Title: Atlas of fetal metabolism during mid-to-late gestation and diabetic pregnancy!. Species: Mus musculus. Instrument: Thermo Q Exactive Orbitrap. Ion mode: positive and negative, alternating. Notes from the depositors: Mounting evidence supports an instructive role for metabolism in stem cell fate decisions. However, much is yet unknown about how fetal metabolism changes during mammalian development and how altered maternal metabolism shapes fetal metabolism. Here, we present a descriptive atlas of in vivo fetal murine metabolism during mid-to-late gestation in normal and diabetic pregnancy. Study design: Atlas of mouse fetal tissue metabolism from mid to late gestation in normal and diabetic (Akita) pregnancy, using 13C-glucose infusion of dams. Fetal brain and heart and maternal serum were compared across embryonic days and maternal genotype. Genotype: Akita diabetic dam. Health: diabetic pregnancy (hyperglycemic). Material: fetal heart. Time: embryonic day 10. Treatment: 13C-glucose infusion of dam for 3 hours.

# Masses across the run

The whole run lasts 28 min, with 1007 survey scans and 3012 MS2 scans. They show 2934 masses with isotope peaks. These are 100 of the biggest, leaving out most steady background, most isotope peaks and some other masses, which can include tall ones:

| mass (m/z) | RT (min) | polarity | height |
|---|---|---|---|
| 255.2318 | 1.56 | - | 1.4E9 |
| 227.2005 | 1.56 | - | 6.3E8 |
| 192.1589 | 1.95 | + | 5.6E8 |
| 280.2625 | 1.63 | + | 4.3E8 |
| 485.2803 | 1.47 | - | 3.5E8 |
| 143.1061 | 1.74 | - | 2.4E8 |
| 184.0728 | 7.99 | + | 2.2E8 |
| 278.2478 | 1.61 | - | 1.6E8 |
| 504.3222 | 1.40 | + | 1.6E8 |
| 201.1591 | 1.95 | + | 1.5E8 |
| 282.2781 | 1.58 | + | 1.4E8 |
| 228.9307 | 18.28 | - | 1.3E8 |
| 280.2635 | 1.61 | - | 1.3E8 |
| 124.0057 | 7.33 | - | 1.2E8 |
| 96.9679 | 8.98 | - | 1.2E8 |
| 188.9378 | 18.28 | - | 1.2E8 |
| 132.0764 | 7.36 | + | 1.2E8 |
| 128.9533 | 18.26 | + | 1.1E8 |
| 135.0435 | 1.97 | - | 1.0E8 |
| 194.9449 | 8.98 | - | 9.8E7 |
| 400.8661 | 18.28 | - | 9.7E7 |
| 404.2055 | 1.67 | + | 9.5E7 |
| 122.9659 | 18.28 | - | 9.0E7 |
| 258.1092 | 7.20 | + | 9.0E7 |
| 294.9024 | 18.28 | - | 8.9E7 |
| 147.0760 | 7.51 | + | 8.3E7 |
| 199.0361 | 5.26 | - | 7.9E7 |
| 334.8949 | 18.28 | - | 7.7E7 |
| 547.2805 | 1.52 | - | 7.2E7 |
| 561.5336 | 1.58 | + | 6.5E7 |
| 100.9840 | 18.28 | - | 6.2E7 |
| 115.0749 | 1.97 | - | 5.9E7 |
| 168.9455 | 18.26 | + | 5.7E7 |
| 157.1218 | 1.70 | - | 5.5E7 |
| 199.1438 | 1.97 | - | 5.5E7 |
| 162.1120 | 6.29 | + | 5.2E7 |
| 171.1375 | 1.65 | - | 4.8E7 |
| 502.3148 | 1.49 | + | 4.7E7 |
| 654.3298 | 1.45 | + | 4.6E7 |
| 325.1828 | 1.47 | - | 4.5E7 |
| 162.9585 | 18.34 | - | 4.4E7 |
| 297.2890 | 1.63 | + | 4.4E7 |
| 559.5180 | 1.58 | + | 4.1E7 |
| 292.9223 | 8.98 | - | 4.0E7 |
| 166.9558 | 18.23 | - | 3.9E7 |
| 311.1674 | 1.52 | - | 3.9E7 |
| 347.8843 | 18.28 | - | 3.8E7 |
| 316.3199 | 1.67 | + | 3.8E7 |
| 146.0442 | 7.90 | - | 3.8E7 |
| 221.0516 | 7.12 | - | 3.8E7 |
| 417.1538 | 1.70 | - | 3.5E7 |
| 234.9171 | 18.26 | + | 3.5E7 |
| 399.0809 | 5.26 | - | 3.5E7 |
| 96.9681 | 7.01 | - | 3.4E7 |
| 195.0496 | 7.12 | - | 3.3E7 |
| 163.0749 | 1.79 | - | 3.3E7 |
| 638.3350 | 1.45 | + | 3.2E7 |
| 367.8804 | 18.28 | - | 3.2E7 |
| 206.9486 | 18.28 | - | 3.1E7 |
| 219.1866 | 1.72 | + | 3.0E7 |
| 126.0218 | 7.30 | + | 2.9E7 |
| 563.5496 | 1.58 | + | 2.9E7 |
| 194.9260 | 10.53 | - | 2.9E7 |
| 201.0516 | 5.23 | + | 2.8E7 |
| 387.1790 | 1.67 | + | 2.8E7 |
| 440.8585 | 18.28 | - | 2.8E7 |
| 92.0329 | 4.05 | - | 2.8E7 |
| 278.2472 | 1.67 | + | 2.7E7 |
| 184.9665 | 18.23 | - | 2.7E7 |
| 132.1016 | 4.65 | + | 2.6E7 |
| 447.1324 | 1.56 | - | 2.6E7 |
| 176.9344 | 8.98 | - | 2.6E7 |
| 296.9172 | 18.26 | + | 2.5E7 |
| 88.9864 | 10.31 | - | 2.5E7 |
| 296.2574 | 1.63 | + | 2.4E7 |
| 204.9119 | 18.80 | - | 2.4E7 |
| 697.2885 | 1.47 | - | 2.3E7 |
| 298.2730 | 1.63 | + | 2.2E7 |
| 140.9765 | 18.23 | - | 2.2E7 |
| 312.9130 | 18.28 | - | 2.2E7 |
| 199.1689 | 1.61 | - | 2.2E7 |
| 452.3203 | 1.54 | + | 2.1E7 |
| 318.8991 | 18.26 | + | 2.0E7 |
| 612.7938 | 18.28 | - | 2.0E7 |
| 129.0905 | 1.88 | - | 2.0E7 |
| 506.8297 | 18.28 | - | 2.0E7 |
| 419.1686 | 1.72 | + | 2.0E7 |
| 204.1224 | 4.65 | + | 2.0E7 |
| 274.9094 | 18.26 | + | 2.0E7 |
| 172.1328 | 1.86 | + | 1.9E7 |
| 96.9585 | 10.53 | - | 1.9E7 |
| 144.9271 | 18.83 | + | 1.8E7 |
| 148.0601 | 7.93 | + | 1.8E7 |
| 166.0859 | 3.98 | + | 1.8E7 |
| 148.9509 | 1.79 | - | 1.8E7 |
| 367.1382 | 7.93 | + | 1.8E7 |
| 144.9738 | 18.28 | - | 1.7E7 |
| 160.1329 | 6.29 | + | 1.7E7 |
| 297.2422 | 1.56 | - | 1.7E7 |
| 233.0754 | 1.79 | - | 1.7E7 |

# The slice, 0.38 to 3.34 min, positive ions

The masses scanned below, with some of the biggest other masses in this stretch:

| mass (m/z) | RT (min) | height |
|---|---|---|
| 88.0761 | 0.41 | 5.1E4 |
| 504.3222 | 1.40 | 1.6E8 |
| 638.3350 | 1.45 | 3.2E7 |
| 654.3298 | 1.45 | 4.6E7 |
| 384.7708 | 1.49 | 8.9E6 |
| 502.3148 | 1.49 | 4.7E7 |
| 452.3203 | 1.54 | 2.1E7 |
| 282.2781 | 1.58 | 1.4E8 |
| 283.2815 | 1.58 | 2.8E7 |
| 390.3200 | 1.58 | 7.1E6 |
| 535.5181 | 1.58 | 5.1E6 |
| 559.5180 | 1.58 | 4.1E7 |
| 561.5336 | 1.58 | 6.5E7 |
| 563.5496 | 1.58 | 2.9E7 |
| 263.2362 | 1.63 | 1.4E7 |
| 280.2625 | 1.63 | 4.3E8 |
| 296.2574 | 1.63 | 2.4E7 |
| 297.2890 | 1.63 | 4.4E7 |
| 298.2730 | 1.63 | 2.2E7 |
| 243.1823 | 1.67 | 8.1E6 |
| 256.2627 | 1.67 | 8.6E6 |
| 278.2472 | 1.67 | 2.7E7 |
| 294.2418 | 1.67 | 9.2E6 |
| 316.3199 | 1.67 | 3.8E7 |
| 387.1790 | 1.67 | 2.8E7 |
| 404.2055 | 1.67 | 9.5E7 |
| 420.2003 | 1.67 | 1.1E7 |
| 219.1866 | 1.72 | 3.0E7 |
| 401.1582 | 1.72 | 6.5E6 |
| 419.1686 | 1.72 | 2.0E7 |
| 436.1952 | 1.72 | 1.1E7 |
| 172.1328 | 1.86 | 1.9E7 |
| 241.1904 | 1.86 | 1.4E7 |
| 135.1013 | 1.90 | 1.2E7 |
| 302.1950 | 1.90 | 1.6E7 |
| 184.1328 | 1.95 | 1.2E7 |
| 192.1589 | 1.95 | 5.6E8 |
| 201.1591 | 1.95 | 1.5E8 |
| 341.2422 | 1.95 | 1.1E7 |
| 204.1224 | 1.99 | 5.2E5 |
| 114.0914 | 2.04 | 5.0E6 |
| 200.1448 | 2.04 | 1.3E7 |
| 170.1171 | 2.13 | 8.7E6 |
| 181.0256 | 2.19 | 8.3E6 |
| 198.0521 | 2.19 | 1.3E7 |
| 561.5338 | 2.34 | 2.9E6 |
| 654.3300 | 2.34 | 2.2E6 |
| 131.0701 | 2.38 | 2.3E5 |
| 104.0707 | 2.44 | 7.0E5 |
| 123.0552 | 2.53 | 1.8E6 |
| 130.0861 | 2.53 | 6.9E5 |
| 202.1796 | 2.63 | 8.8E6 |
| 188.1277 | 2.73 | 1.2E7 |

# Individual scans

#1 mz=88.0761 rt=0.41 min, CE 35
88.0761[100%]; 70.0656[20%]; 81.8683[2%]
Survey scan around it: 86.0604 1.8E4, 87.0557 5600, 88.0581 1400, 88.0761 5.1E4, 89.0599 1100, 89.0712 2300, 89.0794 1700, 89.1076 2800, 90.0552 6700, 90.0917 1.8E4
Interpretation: Ion formula C4H10NO+; adduct and structure open. May be an in-source fragment. Estimated probability 0.96.
Peaks: 88.0761 C4H10NO+ precursor; 70.0656 C4H8N+ (loss of H2O)

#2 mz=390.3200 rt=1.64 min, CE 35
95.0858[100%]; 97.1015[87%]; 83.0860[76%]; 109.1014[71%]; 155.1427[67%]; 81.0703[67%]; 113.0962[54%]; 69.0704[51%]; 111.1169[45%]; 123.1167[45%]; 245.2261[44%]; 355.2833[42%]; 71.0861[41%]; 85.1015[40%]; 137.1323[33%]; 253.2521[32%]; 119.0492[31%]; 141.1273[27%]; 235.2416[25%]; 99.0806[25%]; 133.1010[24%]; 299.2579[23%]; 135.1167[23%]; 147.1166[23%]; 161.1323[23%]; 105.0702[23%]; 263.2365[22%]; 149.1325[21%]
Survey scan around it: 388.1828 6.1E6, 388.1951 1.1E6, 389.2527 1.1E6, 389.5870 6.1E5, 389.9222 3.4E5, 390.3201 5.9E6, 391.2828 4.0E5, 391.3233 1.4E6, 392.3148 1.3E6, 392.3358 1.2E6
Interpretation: Ion formula C21H44NO5+; adduct and structure open. Estimated probability 0.99.
Peaks: 355.2833 C21H39O4+ (loss of H2O + NH3); 299.2579 C18H35O3+ (loss of C3H9NO2); 263.2365 C18H31O+; 253.2521 C17H33O+ (loss of C4H11NO4); 245.2261 C18H29+; 161.1323 C12H17+; 155.1427 C10H19O+; 149.1325 C11H17+; 147.1166 C11H15+; 141.1273 C9H17O+; 137.1323 C10H17+; 135.1167 C10H15+; 133.1010 C10H13+; 123.1167 C9H15+; 119.0492 C8H7O+; 113.0962 C7H13O+; 111.1169 C8H15+; 109.1014 C8H13+; 105.0702 C8H9+; 99.0806 C6H11O+; 97.1015 C7H13+; 95.0858 C7H11+; 85.1015 C6H13+; 83.0860 C6H11+; 81.0703 C6H9+; 71.0861 C5H11+; 69.0704 C5H9+

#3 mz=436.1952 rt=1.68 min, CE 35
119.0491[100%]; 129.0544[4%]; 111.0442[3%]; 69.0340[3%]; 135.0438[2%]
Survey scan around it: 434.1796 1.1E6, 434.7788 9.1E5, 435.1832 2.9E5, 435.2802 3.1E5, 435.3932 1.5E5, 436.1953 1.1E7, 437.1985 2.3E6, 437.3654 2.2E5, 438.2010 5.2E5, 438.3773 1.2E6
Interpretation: C22H30NO8+; most likely C22H26O8 as [M+NH4]+. No structure assigned. Estimated probability 0.99. Likely class: Benzene and substituted derivatives.
Peaks: 129.0544 C6H9O3+; 119.0491 C8H7O+

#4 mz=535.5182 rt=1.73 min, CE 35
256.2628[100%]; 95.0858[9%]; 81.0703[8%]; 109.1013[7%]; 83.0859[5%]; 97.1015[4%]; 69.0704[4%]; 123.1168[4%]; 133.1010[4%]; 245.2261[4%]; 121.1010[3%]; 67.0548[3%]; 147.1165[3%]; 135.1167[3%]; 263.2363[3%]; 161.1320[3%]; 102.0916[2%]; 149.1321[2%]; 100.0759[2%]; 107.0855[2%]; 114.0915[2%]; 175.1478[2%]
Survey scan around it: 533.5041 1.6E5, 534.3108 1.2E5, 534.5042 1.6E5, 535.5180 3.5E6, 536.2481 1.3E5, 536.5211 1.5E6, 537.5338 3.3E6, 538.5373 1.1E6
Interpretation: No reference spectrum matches. Tentative formulas, best first: C34H67N2O2+ 0.56. Under C34H67N2O2+: fragment formulas: 256.2628 C16H34NO+, 123.1168 C9H15+, 109.1013 C8H13+, 97.1015 C7H13+, 95.0858 C7H11+, 83.0859 C6H11+, 81.0703 C6H9+, 69.0704 C5H9+.

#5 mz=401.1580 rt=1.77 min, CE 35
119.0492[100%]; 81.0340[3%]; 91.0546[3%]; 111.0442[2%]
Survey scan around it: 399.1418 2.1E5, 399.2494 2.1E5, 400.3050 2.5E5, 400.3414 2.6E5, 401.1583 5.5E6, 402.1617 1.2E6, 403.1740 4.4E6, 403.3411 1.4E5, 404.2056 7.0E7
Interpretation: C22H25O7+; most likely C22H24O7 as [M+H]+. No structure assigned. Estimated probability 0.95.
Peaks: 119.0492 C8H7O+

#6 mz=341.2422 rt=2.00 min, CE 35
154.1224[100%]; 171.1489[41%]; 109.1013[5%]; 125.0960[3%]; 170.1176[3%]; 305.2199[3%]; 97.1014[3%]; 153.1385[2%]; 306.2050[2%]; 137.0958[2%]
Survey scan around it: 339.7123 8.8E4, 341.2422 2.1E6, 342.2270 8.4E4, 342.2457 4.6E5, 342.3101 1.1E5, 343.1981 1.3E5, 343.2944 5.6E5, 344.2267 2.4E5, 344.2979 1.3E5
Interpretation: C18H33N2O4+; most likely C18H32N2O4 as [M+H]+. No structure assigned. Estimated probability 0.87.
Peaks: 171.1489 C9H19N2O+ (loss of C9H14O3); 154.1224 C9H16NO+ (loss of C9H17NO3); 109.1013 C8H13+

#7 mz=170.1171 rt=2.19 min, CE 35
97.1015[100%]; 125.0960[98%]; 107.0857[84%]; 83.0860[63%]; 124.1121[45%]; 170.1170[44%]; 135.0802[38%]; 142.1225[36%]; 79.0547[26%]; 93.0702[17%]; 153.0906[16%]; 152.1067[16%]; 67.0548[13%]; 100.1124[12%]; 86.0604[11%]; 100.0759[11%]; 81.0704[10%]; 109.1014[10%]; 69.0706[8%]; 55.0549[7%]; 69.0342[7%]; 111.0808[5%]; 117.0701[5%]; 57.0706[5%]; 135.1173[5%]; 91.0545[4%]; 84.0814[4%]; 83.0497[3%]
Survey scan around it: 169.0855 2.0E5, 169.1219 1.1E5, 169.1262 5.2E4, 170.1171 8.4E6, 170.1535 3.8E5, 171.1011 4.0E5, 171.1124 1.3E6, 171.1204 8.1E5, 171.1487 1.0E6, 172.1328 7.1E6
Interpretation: Ion formula C9H16NO2+; adduct and structure open. Estimated probability 1.00.
Possible structures for C9H17NO3 [M+H-H2O]+ (probability): 9-amino-9-oxononanoic acid, NC(=O)CCCCCCCC(=O)O, p=0.10; not listed, p=0.90
Peaks: 170.1170 C9H16NO2+ precursor; 153.0906 C9H13O2+ (loss of NH3); 152.1067 C9H14NO+ (loss of H2O); 142.1225 C8H16NO+ (loss of CO); 135.0802 C9H11O+ (loss of H2O + NH3); 125.0960 C8H13O+ (loss of CH3NO); 124.1121 C8H14N+ (loss of CH2O2); 117.0701 C9H9+ (loss of 2 H2O + NH3); 111.0808 C7H11O+ (loss of C2H5NO); 109.1014 C8H13+ (loss of CH3NO2); 107.0857 C8H11+ (loss of CH5NO2); 100.1124 C6H14N+ (loss of C3H2O2); 100.0759 C5H10NO+ (loss of C4H6O); 97.1015 C7H13+ (loss of C2H3NO2); 93.0702 C7H9+ (loss of C2H7NO2); 86.0604 C4H8NO+ (loss of C5H8O); 83.0860 C6H11+ (loss of C3H5NO2); 81.0704 C6H9+ (loss of C3H7NO2); 79.0547 C6H7+ (loss of C3H9NO2); 69.0706 C5H9+ (loss of C4H7NO2); 69.0342 C4H5O+ (loss of C5H11NO); 67.0548 C5H7+ (loss of C4H9NO2); 57.0706 C4H9+ (loss of C5H7NO2); 55.0549 C4H7+ (loss of C5H9NO2)

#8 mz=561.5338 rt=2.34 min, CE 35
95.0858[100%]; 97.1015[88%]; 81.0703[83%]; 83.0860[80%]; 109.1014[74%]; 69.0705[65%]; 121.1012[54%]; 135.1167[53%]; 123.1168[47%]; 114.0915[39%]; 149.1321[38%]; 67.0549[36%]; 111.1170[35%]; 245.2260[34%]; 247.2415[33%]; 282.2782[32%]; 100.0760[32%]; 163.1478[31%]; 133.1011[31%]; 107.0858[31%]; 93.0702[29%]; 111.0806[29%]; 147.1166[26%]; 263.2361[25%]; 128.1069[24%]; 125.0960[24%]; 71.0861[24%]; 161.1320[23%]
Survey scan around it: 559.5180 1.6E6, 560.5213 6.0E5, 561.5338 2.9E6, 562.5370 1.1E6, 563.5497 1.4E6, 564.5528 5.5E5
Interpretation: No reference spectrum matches. Tentative formulas, best first: C36H69N2O2+ 0.75. Under C36H69N2O2+: assigned ions: 282.2782 C18H36NO+, 263.2361 C18H31O+, 247.2415 C18H31+, 245.2260 C18H29+, 163.1478 C12H19+, 161.1320 C12H17+, 149.1321 C11H17+, 147.1166 C11H15+, 135.1167 C10H15+, 133.1011 C10H13+, 128.1069 C7H14NO+, 125.0960 C8H13O+, 123.1168 C9H15+, 121.1012 C9H13+, 114.0915 C6H12NO+, 111.1170 C8H15+, 111.0806 C7H11O+, 109.1014 C8H13+, 107.0858 C8H11+, 100.0760 C5H10NO+, 97.1015 C7H13+, 95.0858 C7H11+, 93.0702 C7H9+, 83.0860 C6H11+, 81.0703 C6H9+, 71.0861 C5H11+, 69.0705 C5H9+, 67.0549 C5H7+.

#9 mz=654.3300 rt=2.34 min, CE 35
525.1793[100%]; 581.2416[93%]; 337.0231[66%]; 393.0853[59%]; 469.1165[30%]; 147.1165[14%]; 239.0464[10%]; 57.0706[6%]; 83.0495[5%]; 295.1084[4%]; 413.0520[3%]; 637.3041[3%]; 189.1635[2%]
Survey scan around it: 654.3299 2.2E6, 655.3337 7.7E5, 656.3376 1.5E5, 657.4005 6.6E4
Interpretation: Likely CC(C)(C)c1ccc(OP2(=O)OCC3(CO2)COP(=O)(Oc2ccc(C(C)(C)C)cc2C(C)(C)C)OC3)c(C(C)(C)C)c1 (C33H50O8P2, [M+NH4]+). Estimated probability 0.72.
Possible structures for C33H50O8P2 [M+NH4]+ (probability): CC(C)(C)c1ccc(OP2(=O)OCC3(CO2)COP(=O)(Oc2ccc(C(C)(C)C)cc2C(C)(C)C)OC3)c(C(C)(C)C)c1, p=0.72; not listed, p=0.28
Peaks: 581.2416 C29H43O8P2+ (loss of C4H11N); 525.1793 C25H35O8P2+ (loss of C8H19N); 469.1165 C21H27O8P2+ (loss of C12H27N); 393.0853 C15H23O8P2+; 337.0231 C11H15O8P2+; 239.0464 C11H12O4P+; 147.1165 C11H15+; 83.0495 C5H7O+; 57.0706 C4H9+ (piece *C(C)(C)C)

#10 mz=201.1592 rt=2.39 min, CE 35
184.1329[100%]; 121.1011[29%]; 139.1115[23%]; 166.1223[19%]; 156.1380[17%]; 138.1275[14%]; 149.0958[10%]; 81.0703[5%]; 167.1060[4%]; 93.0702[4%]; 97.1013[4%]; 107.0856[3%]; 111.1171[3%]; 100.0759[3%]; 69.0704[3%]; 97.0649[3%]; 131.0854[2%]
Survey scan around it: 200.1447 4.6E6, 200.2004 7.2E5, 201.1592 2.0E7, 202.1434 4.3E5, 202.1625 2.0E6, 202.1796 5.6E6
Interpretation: [M+H]+ of C10H20N2O2; best candidate, uncertain: decanediamide, NC(=O)CCCCCCCCC(N)=O. Estimated probability 0.63.
Possible structures for C10H20N2O2 [M+H]+ (probability): decanediamide, NC(=O)CCCCCCCCC(N)=O, p=0.63; 2-methylnonanediamide, CC(CCCCCCC(N)=O)C(N)=O, p=0.03; not listed, p=0.34
Peaks: 184.1329 C10H18NO2+ (loss of NH3); 166.1223 C10H16NO+ (loss of H2O + NH3); 156.1380 C9H18NO+ (loss of CH3NO); 139.1115 C9H15O+ (loss of CH6N2O); 138.1275 C9H16N+ (loss of CH5NO2); 121.1011 C9H13+; 81.0703 C6H9+ (loss of C4H12N2O2)

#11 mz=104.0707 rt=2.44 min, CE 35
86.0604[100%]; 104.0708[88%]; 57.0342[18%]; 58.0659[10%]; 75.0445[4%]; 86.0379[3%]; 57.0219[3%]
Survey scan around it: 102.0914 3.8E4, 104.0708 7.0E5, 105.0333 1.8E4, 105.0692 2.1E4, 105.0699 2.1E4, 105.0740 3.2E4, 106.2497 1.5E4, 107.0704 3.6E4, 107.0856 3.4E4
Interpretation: Tentatively 3-aminoisobutanoic acid, CC(CN)C(=O)O or a related isomer (C4H9NO2, [M+H]+). Estimated probability 0.70.
Possible structures for C4H9NO2 [M+H]+ (probability): 3-aminoisobutanoic acid, CC(CN)C(=O)O, p=0.40; not listed, p=0.60
Peaks: 104.0708 C4H10NO2+ precursor; 86.0604 C4H8NO+ (loss of H2O); 58.0659 C3H8N+ (loss of CH2O2); 57.0342 C3H5O+ (loss of CH5NO)

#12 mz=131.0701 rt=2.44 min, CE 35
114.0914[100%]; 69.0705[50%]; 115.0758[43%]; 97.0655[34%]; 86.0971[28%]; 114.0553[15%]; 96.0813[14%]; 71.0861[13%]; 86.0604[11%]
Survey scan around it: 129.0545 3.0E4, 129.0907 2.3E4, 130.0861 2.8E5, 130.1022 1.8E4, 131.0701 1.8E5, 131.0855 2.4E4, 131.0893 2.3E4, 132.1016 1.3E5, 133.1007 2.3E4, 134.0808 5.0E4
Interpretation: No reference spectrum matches. No formula scored well. Small ions: 115.0758 C6H11O2+, 97.0655 C6H9O+, 96.0813 C6H10N+, 86.0604 C4H8NO+, 71.0861 C5H11+, 69.0705 C5H9+.

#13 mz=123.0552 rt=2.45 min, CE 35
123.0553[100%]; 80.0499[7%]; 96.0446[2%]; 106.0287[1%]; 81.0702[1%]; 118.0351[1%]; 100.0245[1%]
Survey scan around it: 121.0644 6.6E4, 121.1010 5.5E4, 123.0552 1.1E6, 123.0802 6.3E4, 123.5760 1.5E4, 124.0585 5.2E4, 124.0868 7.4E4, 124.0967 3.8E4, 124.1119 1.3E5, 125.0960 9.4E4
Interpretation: Likely Nicotinamide, NC(=O)c1cccnc1 (C6H6N2O, [M+H]+). Estimated probability 0.90. Likely class: Pyridines and derivatives.
Possible structures for C6H6N2O [M+H]+ (probability): Nicotinamide, NC(=O)c1cccnc1, p=0.90; not listed, p=0.10
Peaks: 123.0553 C6H7N2O+ precursor; 106.0287 C6H4NO+ (loss of NH3); 96.0446 C5H6NO+ (loss of HCN); 80.0499 C5H6N+ (loss of HNCO)

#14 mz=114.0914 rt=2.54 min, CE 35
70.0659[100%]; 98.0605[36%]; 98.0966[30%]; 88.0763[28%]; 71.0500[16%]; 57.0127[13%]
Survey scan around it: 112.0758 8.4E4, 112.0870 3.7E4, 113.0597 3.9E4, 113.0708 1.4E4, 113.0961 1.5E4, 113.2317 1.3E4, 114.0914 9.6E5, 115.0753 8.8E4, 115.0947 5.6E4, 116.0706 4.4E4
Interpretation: Ion formula probably C6H12NO+. Estimated probability 0.76.
Possible structures for C6H13NO2 [M+H-H2O]+ (probability): 4-(2-Hydroxyethyl)morpholine, OCCN1CCOCC1, p=0.18; not listed, p=0.82
Peaks: 98.0605 C5H8NO+ (loss of CH4); 88.0763 C4H10NO+ (loss of C2H2); 71.0500 C4H7O+ (loss of C2H5N); 70.0659 C4H8N+ (loss of C2H4O)

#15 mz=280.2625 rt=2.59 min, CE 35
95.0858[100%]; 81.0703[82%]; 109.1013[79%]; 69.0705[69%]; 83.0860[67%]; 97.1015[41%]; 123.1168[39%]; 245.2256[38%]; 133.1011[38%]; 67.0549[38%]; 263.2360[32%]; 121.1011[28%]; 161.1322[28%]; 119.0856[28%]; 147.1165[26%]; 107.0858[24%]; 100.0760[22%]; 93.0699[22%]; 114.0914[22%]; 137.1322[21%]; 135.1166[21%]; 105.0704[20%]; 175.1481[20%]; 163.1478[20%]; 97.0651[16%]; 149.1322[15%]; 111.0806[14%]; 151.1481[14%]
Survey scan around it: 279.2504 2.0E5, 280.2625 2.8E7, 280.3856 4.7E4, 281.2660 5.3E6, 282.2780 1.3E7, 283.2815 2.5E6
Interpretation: Tentatively the lipid FA 18:2 amide (C18H33NO, [M+H]+). Estimated probability 0.66.
Peaks: 263.2360 C18H31O+ (loss of NH3); 245.2256 C18H29+ (loss of H2O + NH3); 163.1478 C12H19+ (loss of C6H15NO); 151.1481 C11H19+ (loss of C7H15NO); 149.1322 C11H17+ (loss of C7H17NO); 147.1165 C11H15+; 137.1322 C10H17+ (loss of C8H17NO); 135.1166 C10H15+ (loss of C8H19NO); 133.1011 C10H13+; 123.1168 C9H15+ (loss of C9H19NO); 121.1011 C9H13+ (loss of C9H21NO); 119.0856 C9H11+; 114.0914 C6H12NO+ (loss of C12H22); 111.0806 C7H11O+ (loss of C11H23N); 109.1013 C8H13+ (loss of C10H21NO); 107.0858 C8H11+ (loss of C10H23NO); 105.0704 C8H9+; 100.0760 C5H10NO+ (loss of C13H24); 97.1015 C7H13+ (loss of C11H21NO); 97.0651 C6H9O+ (loss of C12H25N); 95.0858 C7H11+ (loss of C11H23NO); 93.0699 C7H9+ (loss of C11H25NO); 83.0860 C6H11+ (loss of C12H23NO); 81.0703 C6H9+ (loss of C12H25NO); 69.0705 C5H9+; 67.0549 C5H7+

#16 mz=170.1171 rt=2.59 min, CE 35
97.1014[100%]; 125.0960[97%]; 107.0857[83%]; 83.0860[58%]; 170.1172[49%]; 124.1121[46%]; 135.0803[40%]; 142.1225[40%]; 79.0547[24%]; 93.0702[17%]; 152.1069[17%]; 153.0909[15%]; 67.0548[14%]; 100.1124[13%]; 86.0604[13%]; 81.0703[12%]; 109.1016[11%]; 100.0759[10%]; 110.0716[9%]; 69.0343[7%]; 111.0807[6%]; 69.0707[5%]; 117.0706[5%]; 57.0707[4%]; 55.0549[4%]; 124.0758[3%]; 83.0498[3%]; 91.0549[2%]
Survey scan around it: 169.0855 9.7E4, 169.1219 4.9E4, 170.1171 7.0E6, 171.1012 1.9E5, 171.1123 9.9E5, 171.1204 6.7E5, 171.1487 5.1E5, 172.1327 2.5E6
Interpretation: Ion formula C9H16NO2+; adduct and structure open. Estimated probability 1.00.
Possible structures for C9H17NO3 [M+H-H2O]+ (probability): 9-amino-9-oxononanoic acid, NC(=O)CCCCCCCC(=O)O, p=0.10; not listed, p=0.90
Peaks: 170.1172 C9H16NO2+ precursor; 153.0909 C9H13O2+ (loss of NH3); 152.1069 C9H14NO+ (loss of H2O); 142.1225 C8H16NO+ (loss of CO); 135.0803 C9H11O+ (loss of H2O + NH3); 125.0960 C8H13O+ (loss of CH3NO); 124.1121 C8H14N+ (loss of CH2O2); 117.0706 C9H9+ (loss of 2 H2O + NH3); 111.0807 C7H11O+ (loss of C2H5NO); 109.1016 C8H13+ (loss of CH3NO2); 107.0857 C8H11+ (loss of CH5NO2); 100.1124 C6H14N+ (loss of C3H2O2); 100.0759 C5H10NO+ (loss of C4H6O); 97.1014 C7H13+ (loss of C2H3NO2); 93.0702 C7H9+ (loss of C2H7NO2); 86.0604 C4H8NO+ (loss of C5H8O); 83.0860 C6H11+ (loss of C3H5NO2); 81.0703 C6H9+ (loss of C3H7NO2); 79.0547 C6H7+ (loss of C3H9NO2); 69.0707 C5H9+ (loss of C4H7NO2); 69.0343 C4H5O+ (loss of C5H11NO); 67.0548 C5H7+ (loss of C4H9NO2)

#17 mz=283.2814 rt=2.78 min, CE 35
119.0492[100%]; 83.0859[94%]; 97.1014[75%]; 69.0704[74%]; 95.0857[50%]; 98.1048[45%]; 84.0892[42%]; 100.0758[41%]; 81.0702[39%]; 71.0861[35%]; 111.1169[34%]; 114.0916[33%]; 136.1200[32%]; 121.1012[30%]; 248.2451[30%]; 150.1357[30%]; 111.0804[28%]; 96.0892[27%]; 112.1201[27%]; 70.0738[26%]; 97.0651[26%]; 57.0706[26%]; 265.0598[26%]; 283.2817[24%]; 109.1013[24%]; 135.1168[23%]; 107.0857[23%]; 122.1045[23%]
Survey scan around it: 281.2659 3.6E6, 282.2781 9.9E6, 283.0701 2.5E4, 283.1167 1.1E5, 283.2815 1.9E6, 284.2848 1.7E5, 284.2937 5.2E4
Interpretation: Ion formula C18H36NO+; adduct and structure open. What was isolated is the M+1 isotope of that ion. Estimated probability 0.98.

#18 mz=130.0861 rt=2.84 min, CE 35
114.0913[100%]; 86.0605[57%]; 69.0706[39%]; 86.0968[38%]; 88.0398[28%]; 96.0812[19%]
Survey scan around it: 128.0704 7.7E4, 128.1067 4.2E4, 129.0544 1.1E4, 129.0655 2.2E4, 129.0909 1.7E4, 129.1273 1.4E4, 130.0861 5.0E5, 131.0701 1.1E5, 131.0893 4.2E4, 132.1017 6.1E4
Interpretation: Ion formula C6H12NO2+; adduct and structure open. Estimated probability 0.99.
Peaks: 88.0398 C3H6NO2+ (loss of C3H6); 86.0968 C5H12N+ (loss of CO2); 86.0605 C4H8NO+ (loss of C2H4O); 69.0706 C5H9+ (loss of CH3NO2)

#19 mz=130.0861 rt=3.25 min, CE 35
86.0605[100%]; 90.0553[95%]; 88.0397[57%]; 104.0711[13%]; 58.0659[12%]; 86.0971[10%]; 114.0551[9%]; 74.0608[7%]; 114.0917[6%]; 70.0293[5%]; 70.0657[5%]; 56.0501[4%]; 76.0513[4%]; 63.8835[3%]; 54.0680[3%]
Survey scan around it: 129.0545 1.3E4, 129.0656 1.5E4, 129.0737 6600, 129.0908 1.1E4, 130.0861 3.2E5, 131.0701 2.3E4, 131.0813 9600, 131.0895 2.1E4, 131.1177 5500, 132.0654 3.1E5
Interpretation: Ion formula probably C6H12NO2+. Estimated probability 0.89.
Peaks: 114.0551 C5H8NO2+ (loss of CH4); 104.0711 C4H10NO2+ (loss of C2H2); 90.0553 C3H8NO2+ (loss of C3H4); 88.0397 C3H6NO2+ (loss of C3H6); 86.0971 C5H12N+ (loss of CO2); 86.0605 C4H8NO+ (loss of C2H4O); 74.0608 C3H8NO+ (loss of C3H4O); 70.0657 C4H8N+ (loss of C2H4O2); 70.0293 C3H4NO+ (loss of C3H8O); 58.0659 C3H8N+ (loss of C3H4O2); 56.0501 C3H6N+ (loss of C3H6O2)

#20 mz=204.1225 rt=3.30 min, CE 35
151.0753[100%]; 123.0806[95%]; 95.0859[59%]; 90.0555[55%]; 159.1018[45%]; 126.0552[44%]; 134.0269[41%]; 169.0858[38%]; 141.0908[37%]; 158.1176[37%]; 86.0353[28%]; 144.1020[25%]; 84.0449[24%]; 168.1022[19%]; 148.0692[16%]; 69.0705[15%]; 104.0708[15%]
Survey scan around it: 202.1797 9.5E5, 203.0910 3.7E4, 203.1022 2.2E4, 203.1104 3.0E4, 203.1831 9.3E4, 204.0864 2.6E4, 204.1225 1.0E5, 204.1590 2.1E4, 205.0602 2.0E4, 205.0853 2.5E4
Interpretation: Ion formula C9H18NO4+; adduct and structure open. Estimated probability 1.00.
Peaks: 169.0858 C9H13O3+ (loss of H2O + NH3); 168.1022 C9H14NO2+ (loss of 2 H2O); 159.1018 C8H15O3+ (loss of CH3NO); 158.1176 C8H16NO2+ (loss of CH2O2); 151.0753 C9H11O2+ (loss of 2 H2O + NH3); 144.1020 C7H14NO2+ (loss of C2H4O2); 141.0908 C8H13O2+ (loss of CH5NO2); 126.0552 C6H8NO2+; 123.0806 C8H11O+; 104.0708 C4H10NO2+ (loss of C5H8O2); 95.0859 C7H11+ (loss of C2H7NO4); 90.0555 C3H8NO2+ (loss of C6H10O2); 84.0449 C4H6NO+ (loss of C5H12O3); 69.0705 C5H9+ (loss of C4H9NO4)

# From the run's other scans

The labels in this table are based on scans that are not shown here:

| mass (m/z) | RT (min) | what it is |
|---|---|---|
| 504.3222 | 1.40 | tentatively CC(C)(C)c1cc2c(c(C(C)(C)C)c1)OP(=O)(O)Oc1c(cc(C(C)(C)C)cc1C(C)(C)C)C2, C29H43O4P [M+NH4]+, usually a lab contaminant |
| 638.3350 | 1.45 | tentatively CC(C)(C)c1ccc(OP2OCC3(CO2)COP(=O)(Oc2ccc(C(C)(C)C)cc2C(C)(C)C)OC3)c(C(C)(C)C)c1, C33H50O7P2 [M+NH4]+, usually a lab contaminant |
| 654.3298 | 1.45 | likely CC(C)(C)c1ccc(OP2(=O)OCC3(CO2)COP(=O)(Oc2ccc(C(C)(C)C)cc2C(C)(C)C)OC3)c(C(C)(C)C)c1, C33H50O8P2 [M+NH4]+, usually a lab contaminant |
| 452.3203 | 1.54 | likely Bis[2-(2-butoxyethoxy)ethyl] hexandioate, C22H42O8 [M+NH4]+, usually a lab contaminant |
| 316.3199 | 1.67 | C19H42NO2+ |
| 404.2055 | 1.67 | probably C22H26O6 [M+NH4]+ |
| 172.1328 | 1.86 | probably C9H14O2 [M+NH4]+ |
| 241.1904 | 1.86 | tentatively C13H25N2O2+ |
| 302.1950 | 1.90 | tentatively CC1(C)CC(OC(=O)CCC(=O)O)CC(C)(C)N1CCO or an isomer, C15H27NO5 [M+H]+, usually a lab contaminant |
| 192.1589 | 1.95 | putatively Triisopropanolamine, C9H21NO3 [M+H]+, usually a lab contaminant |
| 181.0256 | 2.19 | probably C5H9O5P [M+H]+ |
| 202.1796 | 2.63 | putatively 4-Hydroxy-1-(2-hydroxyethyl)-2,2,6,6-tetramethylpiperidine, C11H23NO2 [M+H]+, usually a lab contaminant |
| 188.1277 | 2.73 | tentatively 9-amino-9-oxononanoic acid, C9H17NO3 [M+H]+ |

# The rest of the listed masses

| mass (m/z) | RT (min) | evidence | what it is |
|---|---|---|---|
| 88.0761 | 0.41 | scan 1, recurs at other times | probably C4H10NO+ (perhaps background, or a peak's tail) |
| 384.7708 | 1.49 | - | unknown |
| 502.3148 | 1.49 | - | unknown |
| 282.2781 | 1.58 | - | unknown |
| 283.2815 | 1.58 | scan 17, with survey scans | probably an isotope peak of 282.2781 |
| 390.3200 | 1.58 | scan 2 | C21H44NO5+ |
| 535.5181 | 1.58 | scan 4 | unknown |
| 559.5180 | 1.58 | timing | probably [2M+H]+ of the molecule that gives 280.2625 (tentatively FA 18:2 amide) |
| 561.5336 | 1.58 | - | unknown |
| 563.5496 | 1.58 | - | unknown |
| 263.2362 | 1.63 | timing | probably [M+H-NH3]+ of the molecule that gives 280.2625 (tentatively FA 18:2 amide) |
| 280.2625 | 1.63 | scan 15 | tentatively FA 18:2 amide, C18H33NO [M+H]+ |
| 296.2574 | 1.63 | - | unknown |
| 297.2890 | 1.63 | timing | probably [M+NH4]+ of the molecule that gives 280.2625 (tentatively FA 18:2 amide) |
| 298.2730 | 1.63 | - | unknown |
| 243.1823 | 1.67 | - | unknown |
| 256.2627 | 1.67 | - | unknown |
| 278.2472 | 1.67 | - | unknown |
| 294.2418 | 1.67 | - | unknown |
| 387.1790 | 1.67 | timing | probably [M+H]+ of the molecule that gives 404.2055 (C22H26O6) |
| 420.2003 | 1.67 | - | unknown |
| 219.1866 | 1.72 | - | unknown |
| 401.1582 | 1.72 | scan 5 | probably C22H24O7 [M+H]+ |
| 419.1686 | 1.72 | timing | probably [M+H]+ of the molecule that gives 436.1952 (C22H26O8) |
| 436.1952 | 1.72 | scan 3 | probably C22H26O8 [M+NH4]+ |
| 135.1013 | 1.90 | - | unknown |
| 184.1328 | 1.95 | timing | probably [M+H-NH3]+ of the molecule that gives 201.1591 (tentatively decanediamide) |
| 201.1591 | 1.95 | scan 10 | tentatively decanediamide, C10H20N2O2 [M+H]+ |
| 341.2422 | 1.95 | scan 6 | probably C18H32N2O4 [M+H]+ |
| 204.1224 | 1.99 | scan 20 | C9H18NO4+ |
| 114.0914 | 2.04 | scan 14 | tentatively C6H12NO+ |
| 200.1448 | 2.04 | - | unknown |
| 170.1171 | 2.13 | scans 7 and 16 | C9H16NO2+ |
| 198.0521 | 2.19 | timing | probably [M+NH4]+ of the molecule that gives 181.0256 (C5H9O5P) |
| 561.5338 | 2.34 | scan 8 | unknown |
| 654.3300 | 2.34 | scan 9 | likely CC(C)(C)c1ccc(OP2(=O)OCC3(CO2)COP(=O)(Oc2ccc(C(C)(C)C)cc2C(C)(C)C)OC3)c(C(C)(C)C)c1, C33H50O8P2 [M+NH4]+, usually a lab contaminant |
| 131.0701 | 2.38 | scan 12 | unknown |
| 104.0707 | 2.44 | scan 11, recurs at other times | tentatively 3-aminoisobutanoic acid or an isomer, C4H9NO2 [M+H]+ (perhaps background, or a peak's tail) |
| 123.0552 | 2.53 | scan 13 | likely Nicotinamide, C6H6N2O [M+H]+ |
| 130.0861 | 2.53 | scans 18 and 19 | C6H12NO2+ |

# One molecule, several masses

- At 1.63 min, 4 masses probably come from one molecule, tentatively FA 18:2 amide (C18H33NO): 280.2625 [M+H]+, 297.2890 [M+NH4]+, 559.5180 [2M+H]+ and 263.2362 [M+H-NH3]+.
- At 1.67 min, 2 masses probably come from one molecule, C22H26O6: 404.2055 [M+NH4]+ and 387.1790 [M+H]+.
- At 1.72 min, 2 masses probably come from one molecule, C22H26O8: 436.1952 [M+NH4]+ and 419.1686 [M+H]+.
- At 1.95 min, 2 masses probably come from one molecule, tentatively decanediamide (C10H20N2O2): 201.1591 [M+H]+ and 184.1328 [M+H-NH3]+.
- At 2.19 min, 2 masses probably come from one molecule, C5H9O5P: 181.0256 [M+H]+ and 198.0521 [M+NH4]+.